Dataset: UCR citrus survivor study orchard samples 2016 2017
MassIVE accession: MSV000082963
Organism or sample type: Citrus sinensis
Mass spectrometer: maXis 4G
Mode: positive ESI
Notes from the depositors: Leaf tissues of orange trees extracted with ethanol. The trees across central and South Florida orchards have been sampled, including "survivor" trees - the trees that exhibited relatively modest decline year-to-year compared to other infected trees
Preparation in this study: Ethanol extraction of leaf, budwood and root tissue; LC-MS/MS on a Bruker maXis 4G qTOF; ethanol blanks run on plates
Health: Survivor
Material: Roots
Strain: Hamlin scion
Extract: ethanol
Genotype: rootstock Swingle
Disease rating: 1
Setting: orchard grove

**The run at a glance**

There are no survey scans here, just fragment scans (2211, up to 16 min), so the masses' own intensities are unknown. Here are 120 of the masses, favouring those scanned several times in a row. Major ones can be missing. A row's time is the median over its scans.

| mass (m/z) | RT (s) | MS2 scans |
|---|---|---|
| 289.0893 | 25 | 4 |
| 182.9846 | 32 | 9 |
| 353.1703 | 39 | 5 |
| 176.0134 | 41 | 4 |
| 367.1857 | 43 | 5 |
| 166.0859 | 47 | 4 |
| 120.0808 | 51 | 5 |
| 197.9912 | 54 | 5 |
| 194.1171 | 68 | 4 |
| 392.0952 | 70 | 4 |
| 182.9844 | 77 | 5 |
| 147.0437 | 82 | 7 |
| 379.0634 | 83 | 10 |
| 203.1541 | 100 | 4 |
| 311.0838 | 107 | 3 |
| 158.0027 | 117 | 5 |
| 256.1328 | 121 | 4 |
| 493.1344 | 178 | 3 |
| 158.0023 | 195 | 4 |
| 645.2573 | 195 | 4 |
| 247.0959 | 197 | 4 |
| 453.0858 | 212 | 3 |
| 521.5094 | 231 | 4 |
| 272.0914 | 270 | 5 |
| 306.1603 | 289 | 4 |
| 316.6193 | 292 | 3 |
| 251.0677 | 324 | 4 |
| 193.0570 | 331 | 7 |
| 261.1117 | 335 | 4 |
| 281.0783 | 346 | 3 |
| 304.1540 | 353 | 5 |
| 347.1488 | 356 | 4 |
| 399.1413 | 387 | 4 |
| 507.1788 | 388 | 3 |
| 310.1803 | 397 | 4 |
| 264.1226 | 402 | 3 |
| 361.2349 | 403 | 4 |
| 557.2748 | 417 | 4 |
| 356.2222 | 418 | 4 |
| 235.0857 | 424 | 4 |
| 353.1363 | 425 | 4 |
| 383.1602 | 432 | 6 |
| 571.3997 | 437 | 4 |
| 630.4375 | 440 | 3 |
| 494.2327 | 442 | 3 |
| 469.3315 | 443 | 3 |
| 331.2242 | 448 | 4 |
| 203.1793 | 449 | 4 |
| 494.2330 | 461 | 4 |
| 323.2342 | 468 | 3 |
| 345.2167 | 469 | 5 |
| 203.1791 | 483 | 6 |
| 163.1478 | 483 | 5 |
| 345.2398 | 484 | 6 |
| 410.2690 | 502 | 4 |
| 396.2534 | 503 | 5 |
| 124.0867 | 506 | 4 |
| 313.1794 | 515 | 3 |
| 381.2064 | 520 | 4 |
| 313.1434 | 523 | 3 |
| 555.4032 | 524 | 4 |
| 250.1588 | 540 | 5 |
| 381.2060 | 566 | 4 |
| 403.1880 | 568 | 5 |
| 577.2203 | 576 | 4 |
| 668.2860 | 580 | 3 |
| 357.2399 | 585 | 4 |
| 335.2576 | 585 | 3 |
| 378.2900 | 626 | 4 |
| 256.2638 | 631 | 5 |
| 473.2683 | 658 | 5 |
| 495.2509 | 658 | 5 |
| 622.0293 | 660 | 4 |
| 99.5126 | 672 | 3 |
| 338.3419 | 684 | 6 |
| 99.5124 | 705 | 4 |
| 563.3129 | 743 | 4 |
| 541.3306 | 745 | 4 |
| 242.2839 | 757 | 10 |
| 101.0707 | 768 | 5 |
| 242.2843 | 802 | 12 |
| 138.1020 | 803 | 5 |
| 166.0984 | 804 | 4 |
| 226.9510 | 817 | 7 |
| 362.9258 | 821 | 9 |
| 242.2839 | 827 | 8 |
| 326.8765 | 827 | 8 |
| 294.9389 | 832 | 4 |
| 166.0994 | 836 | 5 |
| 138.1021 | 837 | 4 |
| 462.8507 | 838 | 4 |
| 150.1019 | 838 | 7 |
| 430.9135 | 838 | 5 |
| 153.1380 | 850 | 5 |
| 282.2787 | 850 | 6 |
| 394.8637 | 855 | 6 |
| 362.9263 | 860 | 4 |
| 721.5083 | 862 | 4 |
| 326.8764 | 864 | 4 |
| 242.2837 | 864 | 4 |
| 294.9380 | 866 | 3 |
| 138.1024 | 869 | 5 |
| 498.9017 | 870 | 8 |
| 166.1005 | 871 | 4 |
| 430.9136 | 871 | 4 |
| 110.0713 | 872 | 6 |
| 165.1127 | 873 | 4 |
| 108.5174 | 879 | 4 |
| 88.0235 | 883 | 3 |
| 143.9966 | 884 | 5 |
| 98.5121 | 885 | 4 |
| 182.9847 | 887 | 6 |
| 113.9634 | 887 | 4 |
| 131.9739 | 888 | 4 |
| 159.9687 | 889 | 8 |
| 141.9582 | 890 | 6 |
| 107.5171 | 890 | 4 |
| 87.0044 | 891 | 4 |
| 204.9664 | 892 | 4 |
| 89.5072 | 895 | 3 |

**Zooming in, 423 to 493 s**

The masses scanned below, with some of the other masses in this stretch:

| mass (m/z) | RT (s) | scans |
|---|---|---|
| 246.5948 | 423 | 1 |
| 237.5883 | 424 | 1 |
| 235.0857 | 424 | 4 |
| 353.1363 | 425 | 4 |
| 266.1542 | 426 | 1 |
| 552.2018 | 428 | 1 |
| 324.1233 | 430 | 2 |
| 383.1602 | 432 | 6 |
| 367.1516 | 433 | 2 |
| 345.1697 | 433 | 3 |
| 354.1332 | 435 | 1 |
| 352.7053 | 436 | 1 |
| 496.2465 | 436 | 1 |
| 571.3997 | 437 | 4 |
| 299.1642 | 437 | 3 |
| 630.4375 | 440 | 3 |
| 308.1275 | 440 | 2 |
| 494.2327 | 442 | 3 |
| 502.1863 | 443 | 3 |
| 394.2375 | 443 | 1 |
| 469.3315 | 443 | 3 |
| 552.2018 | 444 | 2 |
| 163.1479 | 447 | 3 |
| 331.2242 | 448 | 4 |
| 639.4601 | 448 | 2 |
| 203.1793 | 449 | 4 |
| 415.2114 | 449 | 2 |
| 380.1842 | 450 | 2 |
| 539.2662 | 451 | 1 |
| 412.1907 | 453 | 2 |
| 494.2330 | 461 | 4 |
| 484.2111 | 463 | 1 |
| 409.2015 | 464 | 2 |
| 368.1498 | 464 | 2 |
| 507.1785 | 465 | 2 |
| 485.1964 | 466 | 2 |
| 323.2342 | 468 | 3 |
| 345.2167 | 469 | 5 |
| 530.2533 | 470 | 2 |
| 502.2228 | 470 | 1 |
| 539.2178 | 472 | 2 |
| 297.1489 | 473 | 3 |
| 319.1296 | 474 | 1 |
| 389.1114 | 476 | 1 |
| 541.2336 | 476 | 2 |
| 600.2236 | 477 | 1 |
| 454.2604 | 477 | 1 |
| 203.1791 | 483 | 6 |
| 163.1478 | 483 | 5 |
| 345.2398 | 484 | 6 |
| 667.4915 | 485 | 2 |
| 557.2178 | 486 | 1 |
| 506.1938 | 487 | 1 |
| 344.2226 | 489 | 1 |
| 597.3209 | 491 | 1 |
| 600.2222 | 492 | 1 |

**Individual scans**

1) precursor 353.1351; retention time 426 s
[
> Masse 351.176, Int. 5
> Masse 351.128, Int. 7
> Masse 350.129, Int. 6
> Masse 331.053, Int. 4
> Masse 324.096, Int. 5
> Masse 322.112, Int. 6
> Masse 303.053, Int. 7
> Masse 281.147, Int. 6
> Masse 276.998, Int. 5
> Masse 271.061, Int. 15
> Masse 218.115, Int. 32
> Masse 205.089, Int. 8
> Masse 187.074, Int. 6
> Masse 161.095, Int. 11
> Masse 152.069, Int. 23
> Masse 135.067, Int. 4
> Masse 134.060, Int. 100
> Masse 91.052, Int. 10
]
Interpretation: Candidate ion formulas, none certain: C16H21N2O7+, score 0.13.

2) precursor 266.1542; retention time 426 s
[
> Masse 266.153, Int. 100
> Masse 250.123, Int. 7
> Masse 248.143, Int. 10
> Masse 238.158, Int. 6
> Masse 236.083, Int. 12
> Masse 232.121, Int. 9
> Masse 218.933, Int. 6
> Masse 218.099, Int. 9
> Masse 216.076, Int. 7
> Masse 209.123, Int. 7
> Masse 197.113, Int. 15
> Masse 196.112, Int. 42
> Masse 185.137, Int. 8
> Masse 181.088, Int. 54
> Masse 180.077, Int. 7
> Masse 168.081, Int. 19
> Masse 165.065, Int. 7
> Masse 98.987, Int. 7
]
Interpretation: Likely formula C18H19NO ([M+H]+, ion C18H20NO+).
Ranked candidates for C18H19NO [M+H]+:
- 13% 3-Acetyl-9-butylcarbazole, CCCCn1c2ccccc2c2cc(C(C)=O)ccc21
- 9% CCCC(=O)N1c2c(-c3ccccc3)cc(C)c(C)c21
- 6% CCc1ccc(-c2ccccn2)c2c1C(=O)CC(C)C2
- 72% none of these
Annotated peaks:
- 168.081: C12H10N+ (loss of C6H10O)
- 196.112: C14H14N+ (loss of C4H6O)
- 238.158: C17H20N+ (loss of CO)
- 248.143: C18H18N+ (loss of H2O)
- 250.123: C17H16NO+ (loss of CH4)
- 266.153: precursor

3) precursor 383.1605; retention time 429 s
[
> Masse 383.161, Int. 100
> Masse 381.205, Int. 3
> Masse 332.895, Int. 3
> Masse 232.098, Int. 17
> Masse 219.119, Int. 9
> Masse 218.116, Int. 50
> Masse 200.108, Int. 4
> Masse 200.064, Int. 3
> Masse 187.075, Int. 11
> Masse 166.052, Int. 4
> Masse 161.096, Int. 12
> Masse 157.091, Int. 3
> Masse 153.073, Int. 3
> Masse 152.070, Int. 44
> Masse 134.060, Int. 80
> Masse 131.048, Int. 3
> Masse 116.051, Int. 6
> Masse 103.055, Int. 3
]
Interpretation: Likely formula C21H22N2O5 ([M+H]+, ion C21H23N2O5+).
Annotated peaks:
- 103.055: C8H7+
- 134.060: C8H8NO+
- 152.070: C8H10NO2+
- 161.096: C11H13O+
- 187.075: C12H11O2+
- 200.108: C13H14NO+
- 218.116: C13H16NO2+
- 232.098: C13H14NO3+
- 383.161: precursor

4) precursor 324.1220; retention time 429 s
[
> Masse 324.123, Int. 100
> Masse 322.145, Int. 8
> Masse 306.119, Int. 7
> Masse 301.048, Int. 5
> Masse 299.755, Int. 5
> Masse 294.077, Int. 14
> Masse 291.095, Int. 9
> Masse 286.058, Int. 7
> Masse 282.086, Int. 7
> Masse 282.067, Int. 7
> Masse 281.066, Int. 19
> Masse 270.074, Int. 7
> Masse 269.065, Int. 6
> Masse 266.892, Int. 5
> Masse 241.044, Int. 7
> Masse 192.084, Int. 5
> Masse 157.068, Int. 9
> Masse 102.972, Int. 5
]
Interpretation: Ion formula C19H18NO4+; adduct and structure open. This scan alone may not settle the call.

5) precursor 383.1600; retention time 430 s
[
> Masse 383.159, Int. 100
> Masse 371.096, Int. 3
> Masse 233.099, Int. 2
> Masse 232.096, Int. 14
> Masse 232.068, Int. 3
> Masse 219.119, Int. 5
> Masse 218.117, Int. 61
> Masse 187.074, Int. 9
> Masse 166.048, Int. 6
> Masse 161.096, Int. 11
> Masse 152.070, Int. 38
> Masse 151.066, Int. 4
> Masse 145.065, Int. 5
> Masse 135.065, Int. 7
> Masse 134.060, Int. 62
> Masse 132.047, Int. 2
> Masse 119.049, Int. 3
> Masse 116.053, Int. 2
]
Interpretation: Likely formula C21H22N2O5 ([M+H]+, ion C21H23N2O5+).
Annotated peaks:
- 119.049: C8H7O+
- 134.060: C8H8NO+
- 145.065: C10H9O+
- 152.070: C8H10NO2+
- 161.096: C11H13O+
- 187.074: C12H11O2+
- 218.117: C13H16NO2+
- 232.096: C13H14NO3+
- 383.159: precursor

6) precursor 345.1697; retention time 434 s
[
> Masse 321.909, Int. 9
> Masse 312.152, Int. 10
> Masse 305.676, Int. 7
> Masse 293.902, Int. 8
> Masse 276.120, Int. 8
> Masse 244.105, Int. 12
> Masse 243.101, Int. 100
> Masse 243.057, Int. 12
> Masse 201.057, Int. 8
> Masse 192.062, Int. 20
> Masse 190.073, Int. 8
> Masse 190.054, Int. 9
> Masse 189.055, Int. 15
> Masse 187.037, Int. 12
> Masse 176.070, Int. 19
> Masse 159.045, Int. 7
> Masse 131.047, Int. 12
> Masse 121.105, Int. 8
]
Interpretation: Ion formula C20H25O5+; adduct and structure open.
Ranked candidates:
- 10% COc1ccc2ccc(=O)oc2c1CC(OC(=O)CC(C)C)C(C)(C)O as [M+H-H2O]+
- 5% C=C(C)C(COC(=O)CC(C)C)c1c(OC)ccc2ccc(=O)oc12 as [M+H]+
- 85% none of these
Annotated peaks:
- 187.037: C11H7O3+
- 189.055: C11H9O3+
- 243.101: C15H15O3+

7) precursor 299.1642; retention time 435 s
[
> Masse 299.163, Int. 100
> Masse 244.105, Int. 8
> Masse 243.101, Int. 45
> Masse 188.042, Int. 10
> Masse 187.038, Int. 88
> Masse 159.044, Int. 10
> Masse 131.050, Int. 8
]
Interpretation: Ion formula C19H23O3+; adduct and structure open. Possibly formed in the source.
Annotated peaks:
- 131.050: C9H7O+
- 159.044: C10H7O2+
- 187.038: C11H7O3+
- 243.101: C15H15O3+ (loss of C4H8)
- 299.163: precursor

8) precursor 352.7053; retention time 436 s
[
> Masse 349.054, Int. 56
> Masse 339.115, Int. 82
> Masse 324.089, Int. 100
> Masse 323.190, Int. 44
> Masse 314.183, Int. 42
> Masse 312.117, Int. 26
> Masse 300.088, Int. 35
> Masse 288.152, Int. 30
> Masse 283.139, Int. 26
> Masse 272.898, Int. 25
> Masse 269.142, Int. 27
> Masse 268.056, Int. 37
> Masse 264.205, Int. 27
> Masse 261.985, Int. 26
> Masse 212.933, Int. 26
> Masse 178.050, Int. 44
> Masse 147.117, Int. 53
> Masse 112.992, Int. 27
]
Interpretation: Fragments with one fitting formula: 147.117 C11H15+.

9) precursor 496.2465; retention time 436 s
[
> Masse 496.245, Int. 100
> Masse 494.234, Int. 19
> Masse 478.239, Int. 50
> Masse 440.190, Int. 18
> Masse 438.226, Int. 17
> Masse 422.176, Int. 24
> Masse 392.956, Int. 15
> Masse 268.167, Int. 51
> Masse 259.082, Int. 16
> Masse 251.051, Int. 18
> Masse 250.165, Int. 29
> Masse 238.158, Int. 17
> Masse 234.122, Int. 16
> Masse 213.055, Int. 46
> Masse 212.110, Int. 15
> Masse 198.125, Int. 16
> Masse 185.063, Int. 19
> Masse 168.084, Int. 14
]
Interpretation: Candidate ion formulas, none certain: C24H38N3O6S+, score 0.17.

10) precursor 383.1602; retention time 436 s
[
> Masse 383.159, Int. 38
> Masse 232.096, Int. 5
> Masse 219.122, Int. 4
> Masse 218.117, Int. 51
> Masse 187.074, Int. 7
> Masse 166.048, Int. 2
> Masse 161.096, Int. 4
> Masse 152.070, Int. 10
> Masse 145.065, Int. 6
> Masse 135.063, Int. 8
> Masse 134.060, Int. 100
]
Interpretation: Likely formula C21H22N2O5 ([M+H]+, ion C21H23N2O5+).
Annotated peaks:
- 134.060: C8H8NO+
- 145.065: C10H9O+
- 152.070: C8H10NO2+
- 161.096: C11H13O+
- 187.074: C12H11O2+
- 218.117: C13H16NO2+
- 232.096: C13H14NO3+
- 383.159: precursor

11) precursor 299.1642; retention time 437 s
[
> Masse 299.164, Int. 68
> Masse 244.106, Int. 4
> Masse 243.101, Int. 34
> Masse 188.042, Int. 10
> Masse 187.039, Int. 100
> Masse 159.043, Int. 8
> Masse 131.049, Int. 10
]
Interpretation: Likely formula C19H22O3 ([M+H]+, ion C19H23O3+).
Ranked candidates for C19H22O3 [M+H]+:
- 15% 7-hydroxy-6,8-bis(3-methylbut-2-enyl)chromen-2-one, CC(C)=CCc1cc2ccc(=O)oc2c(CC=C(C)C)c1O
- 85% none of these
Annotated peaks:
- 131.049: C9H7O+
- 159.043: C10H7O2+
- 187.039: C11H7O3+
- 243.101: C15H15O3+ (loss of C4H8)
- 299.164: precursor

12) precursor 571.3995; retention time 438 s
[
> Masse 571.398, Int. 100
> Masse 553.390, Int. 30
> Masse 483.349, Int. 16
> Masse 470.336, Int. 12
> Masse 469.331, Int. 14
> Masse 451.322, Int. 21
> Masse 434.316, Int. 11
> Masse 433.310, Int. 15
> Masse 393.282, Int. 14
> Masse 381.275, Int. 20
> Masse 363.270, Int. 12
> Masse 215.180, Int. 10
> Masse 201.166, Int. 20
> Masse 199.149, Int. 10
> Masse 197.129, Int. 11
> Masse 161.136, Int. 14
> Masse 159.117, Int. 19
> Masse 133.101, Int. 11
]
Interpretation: Ion formula C35H55O6+; adduct and structure open.
Annotated peaks:
- 133.101: C10H13+
- 159.117: C12H15+
- 199.149: C15H19+
- 215.180: C16H23+
- 363.270: C26H35O+
- 381.275: C26H37O2+
- 451.322: C30H43O3+
- 469.331: C30H45O4+
- 483.349: C31H47O4+ (loss of C4H8O2)
- 553.390: C35H53O5+ (loss of H2O)
- 571.398: precursor

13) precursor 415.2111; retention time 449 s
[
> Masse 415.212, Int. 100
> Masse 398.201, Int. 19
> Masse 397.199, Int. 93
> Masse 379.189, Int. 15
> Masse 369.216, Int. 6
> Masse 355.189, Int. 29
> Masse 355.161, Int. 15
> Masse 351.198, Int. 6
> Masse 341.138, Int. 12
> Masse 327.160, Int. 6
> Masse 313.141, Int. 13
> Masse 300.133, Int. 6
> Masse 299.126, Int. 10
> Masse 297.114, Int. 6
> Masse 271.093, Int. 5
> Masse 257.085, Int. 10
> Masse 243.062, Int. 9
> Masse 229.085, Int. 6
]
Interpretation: Likely formula C24H30O6 ([M+H]+, ion C24H31O6+).
Annotated peaks:
- 229.085: C14H13O3+
- 271.093: C16H15O4+
- 299.126: C18H19O4+
- 313.141: C19H21O4+
- 327.160: C20H23O4+ (loss of C4H8O2)
- 341.138: C20H21O5+ (loss of C4H10O)
- 355.189: C22H27O4+ (loss of C2H4O2)
- 379.189: C24H27O4+ (loss of 2 H2O)
- 397.199: C24H29O5+ (loss of H2O)
- 415.212: precursor

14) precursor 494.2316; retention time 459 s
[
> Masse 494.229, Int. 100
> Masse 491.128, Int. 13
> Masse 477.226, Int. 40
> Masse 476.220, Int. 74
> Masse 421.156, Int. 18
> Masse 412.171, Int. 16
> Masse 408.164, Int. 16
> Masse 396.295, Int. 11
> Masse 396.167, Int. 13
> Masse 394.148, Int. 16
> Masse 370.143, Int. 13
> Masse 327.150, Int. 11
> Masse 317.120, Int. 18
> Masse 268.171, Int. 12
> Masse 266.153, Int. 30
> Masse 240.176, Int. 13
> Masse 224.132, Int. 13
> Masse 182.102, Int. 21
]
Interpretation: Candidate ion formulas, none certain: C24H36N3O6S+, score 0.24. Mass differences fit H2O to 476.220.

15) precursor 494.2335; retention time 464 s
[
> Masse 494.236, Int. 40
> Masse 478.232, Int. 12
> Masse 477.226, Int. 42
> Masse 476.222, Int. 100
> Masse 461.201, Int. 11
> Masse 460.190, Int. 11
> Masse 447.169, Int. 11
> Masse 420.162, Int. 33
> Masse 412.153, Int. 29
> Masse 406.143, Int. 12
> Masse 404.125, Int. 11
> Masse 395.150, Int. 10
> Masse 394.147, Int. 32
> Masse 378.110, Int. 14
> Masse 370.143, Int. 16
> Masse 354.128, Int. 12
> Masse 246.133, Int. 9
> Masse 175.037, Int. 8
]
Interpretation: Formula C25H28FN7O3 ([M+H]+), rings plus double bonds: 15. No structure assigned.
Annotated peaks:
- 246.133: C12H16N5O+
- 378.110: C18H13FN7O2+
- 394.147: C24H17FN5+
- 406.143: C20H17FN7O2+ (loss of C5H12O)
- 460.190: C24H23FN7O2+
- 476.222: C25H27FN7O2+ (loss of H2O)

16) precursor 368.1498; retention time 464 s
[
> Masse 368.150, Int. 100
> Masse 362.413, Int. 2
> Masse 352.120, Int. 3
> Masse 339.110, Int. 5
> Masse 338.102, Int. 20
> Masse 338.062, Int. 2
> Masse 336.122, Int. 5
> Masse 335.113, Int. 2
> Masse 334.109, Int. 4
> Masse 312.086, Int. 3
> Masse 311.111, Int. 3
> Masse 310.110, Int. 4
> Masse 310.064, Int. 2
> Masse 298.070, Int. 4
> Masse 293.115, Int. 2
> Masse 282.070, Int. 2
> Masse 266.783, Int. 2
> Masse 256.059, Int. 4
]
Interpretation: Best ion formula, uncertain: C21H22NO5+.
Annotated peaks:
- 256.059: C14H10NO4+
- 293.115: C19H17O3+ (loss of C2H5NO2)
- 298.070: C16H12NO5+ (loss of C5H10)
- 312.086: C17H14NO5+ (loss of C4H8)
- 334.109: C20H16NO4+
- 336.122: C20H18NO4+ (loss of CH4O)
- 338.102: C19H16NO5+ (loss of C2H6)
- 352.120: C20H18NO5+ (loss of CH4)
- 368.150: precursor

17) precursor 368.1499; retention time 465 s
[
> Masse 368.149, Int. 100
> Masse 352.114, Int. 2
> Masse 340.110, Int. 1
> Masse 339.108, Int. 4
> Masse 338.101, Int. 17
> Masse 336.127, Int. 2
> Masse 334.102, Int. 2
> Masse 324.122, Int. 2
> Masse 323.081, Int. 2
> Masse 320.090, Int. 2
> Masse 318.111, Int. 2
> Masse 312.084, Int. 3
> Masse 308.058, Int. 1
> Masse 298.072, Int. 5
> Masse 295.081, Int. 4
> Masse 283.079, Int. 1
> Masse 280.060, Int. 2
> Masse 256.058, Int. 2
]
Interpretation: Likely formula C21H21NO5 ([M+H]+, ion C21H22NO5+).
Annotated peaks:
- 256.058: C14H10NO4+
- 280.060: C16H10NO4+ (loss of C5H12O)
- 298.072: C16H12NO5+ (loss of C5H10)
- 312.084: C17H14NO5+ (loss of C4H8)
- 318.111: C20H16NO3+
- 320.090: C19H14NO4+
- 324.122: C19H18NO4+ (loss of C2H4O)
- 338.101: C19H16NO5+ (loss of C2H6)
- 368.149: precursor

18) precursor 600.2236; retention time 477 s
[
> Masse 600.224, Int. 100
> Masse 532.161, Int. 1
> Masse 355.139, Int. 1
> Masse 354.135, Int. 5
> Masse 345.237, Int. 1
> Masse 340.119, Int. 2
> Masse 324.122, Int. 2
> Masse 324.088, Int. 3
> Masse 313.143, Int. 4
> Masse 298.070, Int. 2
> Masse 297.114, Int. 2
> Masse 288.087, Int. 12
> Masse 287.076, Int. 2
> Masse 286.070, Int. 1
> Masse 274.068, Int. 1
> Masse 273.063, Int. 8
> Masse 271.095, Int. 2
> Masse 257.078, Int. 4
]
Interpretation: Likely formula C34H33NO9 ([M+H]+, ion C34H34NO9+).
Ranked candidates for C34H33NO9 [M+H]+:
- 14% C=CC(C)(C)c1c2c(c(O)c3ccc(=O)oc13)C(c1c(OC)cc(O)c3c(=O)c4ccc(O)c(OC)c4[nH]c13)CC(C)(C)O2 (in silico)
- 86% none of these
Annotated peaks:
- 257.078: C15H13O4+
- 271.095: C16H15O4+
- 286.070: C15H12NO5+
- 287.076: C12H15O8+
- 288.087: C15H14NO5+
- 298.070: C16H12NO5+
- 313.143: C19H21O4+
- 324.088: C18H14NO5+
- 324.122: C19H18NO4+
- 340.119: C19H18NO5+
- 354.135: C20H20NO5+
- 532.161: C29H26NO9+ (loss of C5H8)
- 600.224: precursor

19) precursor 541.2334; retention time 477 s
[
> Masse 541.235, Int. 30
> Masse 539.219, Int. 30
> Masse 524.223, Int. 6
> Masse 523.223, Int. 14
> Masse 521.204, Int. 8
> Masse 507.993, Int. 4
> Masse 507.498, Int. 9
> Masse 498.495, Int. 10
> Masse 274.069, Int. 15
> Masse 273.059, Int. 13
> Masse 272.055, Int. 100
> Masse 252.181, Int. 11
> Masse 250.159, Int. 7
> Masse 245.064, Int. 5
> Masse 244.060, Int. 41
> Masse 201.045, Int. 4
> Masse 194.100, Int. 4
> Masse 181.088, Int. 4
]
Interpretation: Candidate ion formulas, none certain: C32H33N2O6+, score 0.54. The first would be C32H32N2O6 as [M+H]+. Under C32H33N2O6+: assigned product ions: 523.223 C32H31N2O5+, 274.069 C14H12NO5+, 272.055 C14H10NO5+, 250.159 C18H20N+, 244.060 C13H10NO4+. Mass differences fit H2O to 523.223.

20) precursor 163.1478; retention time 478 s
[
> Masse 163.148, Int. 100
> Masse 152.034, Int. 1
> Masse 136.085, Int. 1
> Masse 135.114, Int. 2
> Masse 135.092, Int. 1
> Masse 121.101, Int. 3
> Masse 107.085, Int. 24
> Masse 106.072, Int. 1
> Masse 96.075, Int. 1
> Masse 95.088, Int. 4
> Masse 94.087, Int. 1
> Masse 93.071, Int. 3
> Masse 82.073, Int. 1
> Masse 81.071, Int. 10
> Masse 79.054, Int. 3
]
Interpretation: Ion formula C12H19+; adduct and structure open.
Annotated peaks:
- 79.054: C6H7+ (loss of C6H12)
- 81.071: C6H9+ (loss of C6H10)
- 93.071: C7H9+ (loss of C5H10)
- 107.085: C8H11+ (loss of C4H8)
- 121.101: C9H13+ (loss of C3H6)
- 163.148: precursor

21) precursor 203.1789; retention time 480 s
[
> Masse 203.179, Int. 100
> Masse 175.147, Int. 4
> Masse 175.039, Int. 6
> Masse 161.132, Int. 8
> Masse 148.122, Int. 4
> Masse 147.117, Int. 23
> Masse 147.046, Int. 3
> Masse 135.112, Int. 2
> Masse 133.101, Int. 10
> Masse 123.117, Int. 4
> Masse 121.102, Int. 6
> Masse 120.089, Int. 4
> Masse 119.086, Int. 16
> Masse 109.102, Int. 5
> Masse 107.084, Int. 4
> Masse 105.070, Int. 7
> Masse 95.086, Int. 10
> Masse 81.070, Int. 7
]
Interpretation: Ion formula C15H23+; adduct and structure open.
Annotated peaks:
- 81.070: C6H9+
- 95.086: C7H11+
- 105.070: C8H9+ (loss of C7H14)
- 109.102: C8H13+ (loss of C7H10)
- 119.086: C9H11+ (loss of C6H12)
- 121.102: C9H13+ (loss of C6H10)
- 123.117: C9H15+ (loss of C6H8)
- 133.101: C10H13+ (loss of C5H10)
- 147.117: C11H15+ (loss of C4H8)
- 161.132: C12H17+ (loss of C3H6)
- 175.147: C13H19+ (loss of C2H4)
- 203.179: precursor

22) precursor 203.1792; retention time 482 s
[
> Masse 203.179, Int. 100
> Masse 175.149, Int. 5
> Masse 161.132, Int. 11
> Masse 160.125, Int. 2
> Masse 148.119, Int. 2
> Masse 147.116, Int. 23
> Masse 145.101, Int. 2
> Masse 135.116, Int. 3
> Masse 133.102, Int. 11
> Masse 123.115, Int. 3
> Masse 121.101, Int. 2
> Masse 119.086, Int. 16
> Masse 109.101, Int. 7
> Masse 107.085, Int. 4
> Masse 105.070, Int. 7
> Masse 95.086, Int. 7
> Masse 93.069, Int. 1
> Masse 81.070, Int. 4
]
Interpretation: Ion formula C15H23+; adduct and structure open.
Annotated peaks:
- 81.070: C6H9+
- 93.069: C7H9+
- 95.086: C7H11+
- 105.070: C8H9+ (loss of C7H14)
- 107.085: C8H11+ (loss of C7H12)
- 109.101: C8H13+ (loss of C7H10)
- 119.086: C9H11+ (loss of C6H12)
- 121.101: C9H13+ (loss of C6H10)
- 133.102: C10H13+ (loss of C5H10)
- 135.116: C10H15+ (loss of C5H8)
- 145.101: C11H13+ (loss of C4H10)
- 147.116: C11H15+ (loss of C4H8)
- 161.132: C12H17+ (loss of C3H6)
- 175.149: C13H19+ (loss of C2H4)
- 203.179: precursor

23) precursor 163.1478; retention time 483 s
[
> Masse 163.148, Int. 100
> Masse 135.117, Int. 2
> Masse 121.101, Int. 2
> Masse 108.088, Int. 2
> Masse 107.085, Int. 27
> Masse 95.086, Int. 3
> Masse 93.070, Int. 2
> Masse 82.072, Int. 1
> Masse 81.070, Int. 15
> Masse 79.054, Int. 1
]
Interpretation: Ion formula C12H19+; adduct and structure open.
Annotated peaks:
- 81.070: C6H9+ (loss of C6H10)
- 93.070: C7H9+ (loss of C5H10)
- 95.086: C7H11+ (loss of C5H8)
- 107.085: C8H11+ (loss of C4H8)
- 121.101: C9H13+ (loss of C3H6)
- 135.117: C10H15+ (loss of C2H4)
- 163.148: precursor

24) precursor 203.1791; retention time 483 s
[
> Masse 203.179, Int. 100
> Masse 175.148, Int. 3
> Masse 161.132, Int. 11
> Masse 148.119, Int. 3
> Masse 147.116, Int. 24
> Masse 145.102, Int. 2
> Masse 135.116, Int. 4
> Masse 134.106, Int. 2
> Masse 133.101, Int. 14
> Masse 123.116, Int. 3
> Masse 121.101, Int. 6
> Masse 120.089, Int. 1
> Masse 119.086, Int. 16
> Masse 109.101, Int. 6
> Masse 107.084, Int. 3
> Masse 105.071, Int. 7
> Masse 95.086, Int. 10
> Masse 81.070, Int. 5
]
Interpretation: Ion formula C15H23+; adduct and structure open.
Annotated peaks:
- 81.070: C6H9+
- 95.086: C7H11+
- 105.071: C8H9+ (loss of C7H14)
- 107.084: C8H11+ (loss of C7H12)
- 109.101: C8H13+ (loss of C7H10)
- 119.086: C9H11+ (loss of C6H12)
- 121.101: C9H13+ (loss of C6H10)
- 123.116: C9H15+ (loss of C6H8)
- 133.101: C10H13+ (loss of C5H10)
- 135.116: C10H15+ (loss of C5H8)
- 145.102: C11H13+ (loss of C4H10)
- 147.116: C11H15+ (loss of C4H8)
- 161.132: C12H17+ (loss of C3H6)
- 175.148: C13H19+ (loss of C2H4)
- 203.179: precursor

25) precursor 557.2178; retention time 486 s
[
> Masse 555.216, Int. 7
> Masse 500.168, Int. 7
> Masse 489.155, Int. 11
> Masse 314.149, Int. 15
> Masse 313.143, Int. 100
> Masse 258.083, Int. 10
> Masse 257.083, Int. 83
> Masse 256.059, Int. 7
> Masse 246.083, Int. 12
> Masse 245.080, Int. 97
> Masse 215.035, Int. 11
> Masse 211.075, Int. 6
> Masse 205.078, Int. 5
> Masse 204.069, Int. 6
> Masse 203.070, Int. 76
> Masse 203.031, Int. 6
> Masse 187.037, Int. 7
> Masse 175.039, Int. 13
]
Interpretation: Likely formula C33H32O8 ([M+H]+, ion C33H33O8+). Likely class: Coumarins and derivatives.
Ranked candidates for C33H32O8 [M+H]+:
- 18% C=CC(C)(C)c1c2c(c(OC3c4c(ccc5ccc(=O)oc45)OC(C)(C)C3O)c3ccc(=O)oc13)C=CC(C)(C)O2
- 82% none of these
Annotated peaks:
- 175.039: C10H7O3+
- 187.037: C11H7O3+
- 203.070: C12H11O3+
- 211.075: C14H11O2+
- 215.035: C12H7O4+
- 245.080: C14H13O4+
- 257.083: C15H13O4+
- 313.143: C19H21O4+
- 489.155: C28H25O8+ (loss of C5H8)

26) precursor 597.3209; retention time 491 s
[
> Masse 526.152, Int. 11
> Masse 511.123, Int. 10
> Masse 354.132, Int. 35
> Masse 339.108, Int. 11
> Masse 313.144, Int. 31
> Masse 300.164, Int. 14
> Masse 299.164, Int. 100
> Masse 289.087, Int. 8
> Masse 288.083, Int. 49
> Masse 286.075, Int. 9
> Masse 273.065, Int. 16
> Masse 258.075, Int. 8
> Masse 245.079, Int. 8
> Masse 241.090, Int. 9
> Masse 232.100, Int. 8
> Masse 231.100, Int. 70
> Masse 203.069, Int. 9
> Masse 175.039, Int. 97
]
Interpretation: Ion formula C38H45O6+; adduct and structure open.
Annotated peaks:
- 175.039: C10H7O3+
- 203.069: C12H11O3+
- 231.100: C14H15O3+
- 245.079: C14H13O4+
- 299.164: C19H23O3+
- 313.144: C19H21O4+

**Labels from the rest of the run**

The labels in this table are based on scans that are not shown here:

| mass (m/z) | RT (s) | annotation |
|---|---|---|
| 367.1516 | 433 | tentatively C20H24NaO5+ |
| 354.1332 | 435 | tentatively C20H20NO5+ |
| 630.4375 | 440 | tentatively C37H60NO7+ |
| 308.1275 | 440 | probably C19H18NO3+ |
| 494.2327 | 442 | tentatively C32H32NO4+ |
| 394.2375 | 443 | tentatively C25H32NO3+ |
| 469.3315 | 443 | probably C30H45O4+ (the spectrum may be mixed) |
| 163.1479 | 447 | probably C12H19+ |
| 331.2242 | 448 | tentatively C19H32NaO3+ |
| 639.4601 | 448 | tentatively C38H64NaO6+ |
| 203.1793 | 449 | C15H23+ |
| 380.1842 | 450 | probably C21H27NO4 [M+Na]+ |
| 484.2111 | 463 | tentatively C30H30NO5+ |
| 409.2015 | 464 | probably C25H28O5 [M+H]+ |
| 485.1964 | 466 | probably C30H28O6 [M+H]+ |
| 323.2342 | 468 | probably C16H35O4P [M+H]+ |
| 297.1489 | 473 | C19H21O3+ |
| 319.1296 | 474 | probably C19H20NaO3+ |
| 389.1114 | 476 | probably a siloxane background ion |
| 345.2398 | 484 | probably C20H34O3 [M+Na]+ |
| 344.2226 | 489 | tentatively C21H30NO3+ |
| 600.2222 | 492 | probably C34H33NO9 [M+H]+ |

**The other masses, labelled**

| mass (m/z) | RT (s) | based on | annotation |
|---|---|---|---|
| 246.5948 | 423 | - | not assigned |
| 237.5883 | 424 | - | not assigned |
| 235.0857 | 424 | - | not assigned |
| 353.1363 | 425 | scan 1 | not assigned |
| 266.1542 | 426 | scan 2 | probably C18H19NO [M+H]+ |
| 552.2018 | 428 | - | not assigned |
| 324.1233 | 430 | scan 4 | probably C19H18NO4+ |
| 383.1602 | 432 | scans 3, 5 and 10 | probably C21H22N2O5 [M+H]+ |
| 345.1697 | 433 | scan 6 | C20H25O5+ |
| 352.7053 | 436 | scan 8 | not assigned |
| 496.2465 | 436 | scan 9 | not assigned |
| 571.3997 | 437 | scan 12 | C35H55O6+ |
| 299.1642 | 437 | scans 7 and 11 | probably C19H22O3 [M+H]+ |
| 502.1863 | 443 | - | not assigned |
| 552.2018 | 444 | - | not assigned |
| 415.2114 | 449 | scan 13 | probably C24H30O6 [M+H]+ |
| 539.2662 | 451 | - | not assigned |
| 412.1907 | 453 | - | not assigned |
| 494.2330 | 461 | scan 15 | probably C25H28FN7O3 [M+H]+ |
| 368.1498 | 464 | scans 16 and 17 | probably C21H21NO5 [M+H]+ |
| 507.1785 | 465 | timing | probably [M+Na]+ of the molecule that gives 485.1964 (C30H28O6) |
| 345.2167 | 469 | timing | probably [M+Na]+ of the molecule that gives 323.2342 (C16H35O4P) |
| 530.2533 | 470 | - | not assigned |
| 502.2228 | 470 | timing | probably [M+NH4]+ of the molecule that gives 485.1964 (C30H28O6) |
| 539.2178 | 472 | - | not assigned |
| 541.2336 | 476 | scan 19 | not assigned |
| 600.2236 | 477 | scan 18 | probably C34H33NO9 [M+H]+ |
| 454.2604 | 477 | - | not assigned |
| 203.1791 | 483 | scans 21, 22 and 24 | C15H23+ |
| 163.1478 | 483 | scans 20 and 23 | C12H19+ |
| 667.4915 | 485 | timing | probably [2M+Na]+ of the molecule that gives 345.2398 (C20H34O3) |
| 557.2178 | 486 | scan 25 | probably C33H32O8 [M+H]+ |
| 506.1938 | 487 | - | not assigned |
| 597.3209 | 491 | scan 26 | C38H45O6+ |

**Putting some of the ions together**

- At 466 s, 3 masses probably come from one molecule, C30H28O6: 485.1964 [M+H]+, 507.1785 [M+Na]+ and 502.2228 [M+NH4]+.
- At 468 s, 2 masses probably come from one molecule, C16H35O4P: 323.2342 [M+H]+ and 345.2167 [M+Na]+.
- At 484 s, 2 masses probably come from one molecule, C20H34O3: 345.2398 [M+Na]+ and 667.4915 [2M+Na]+.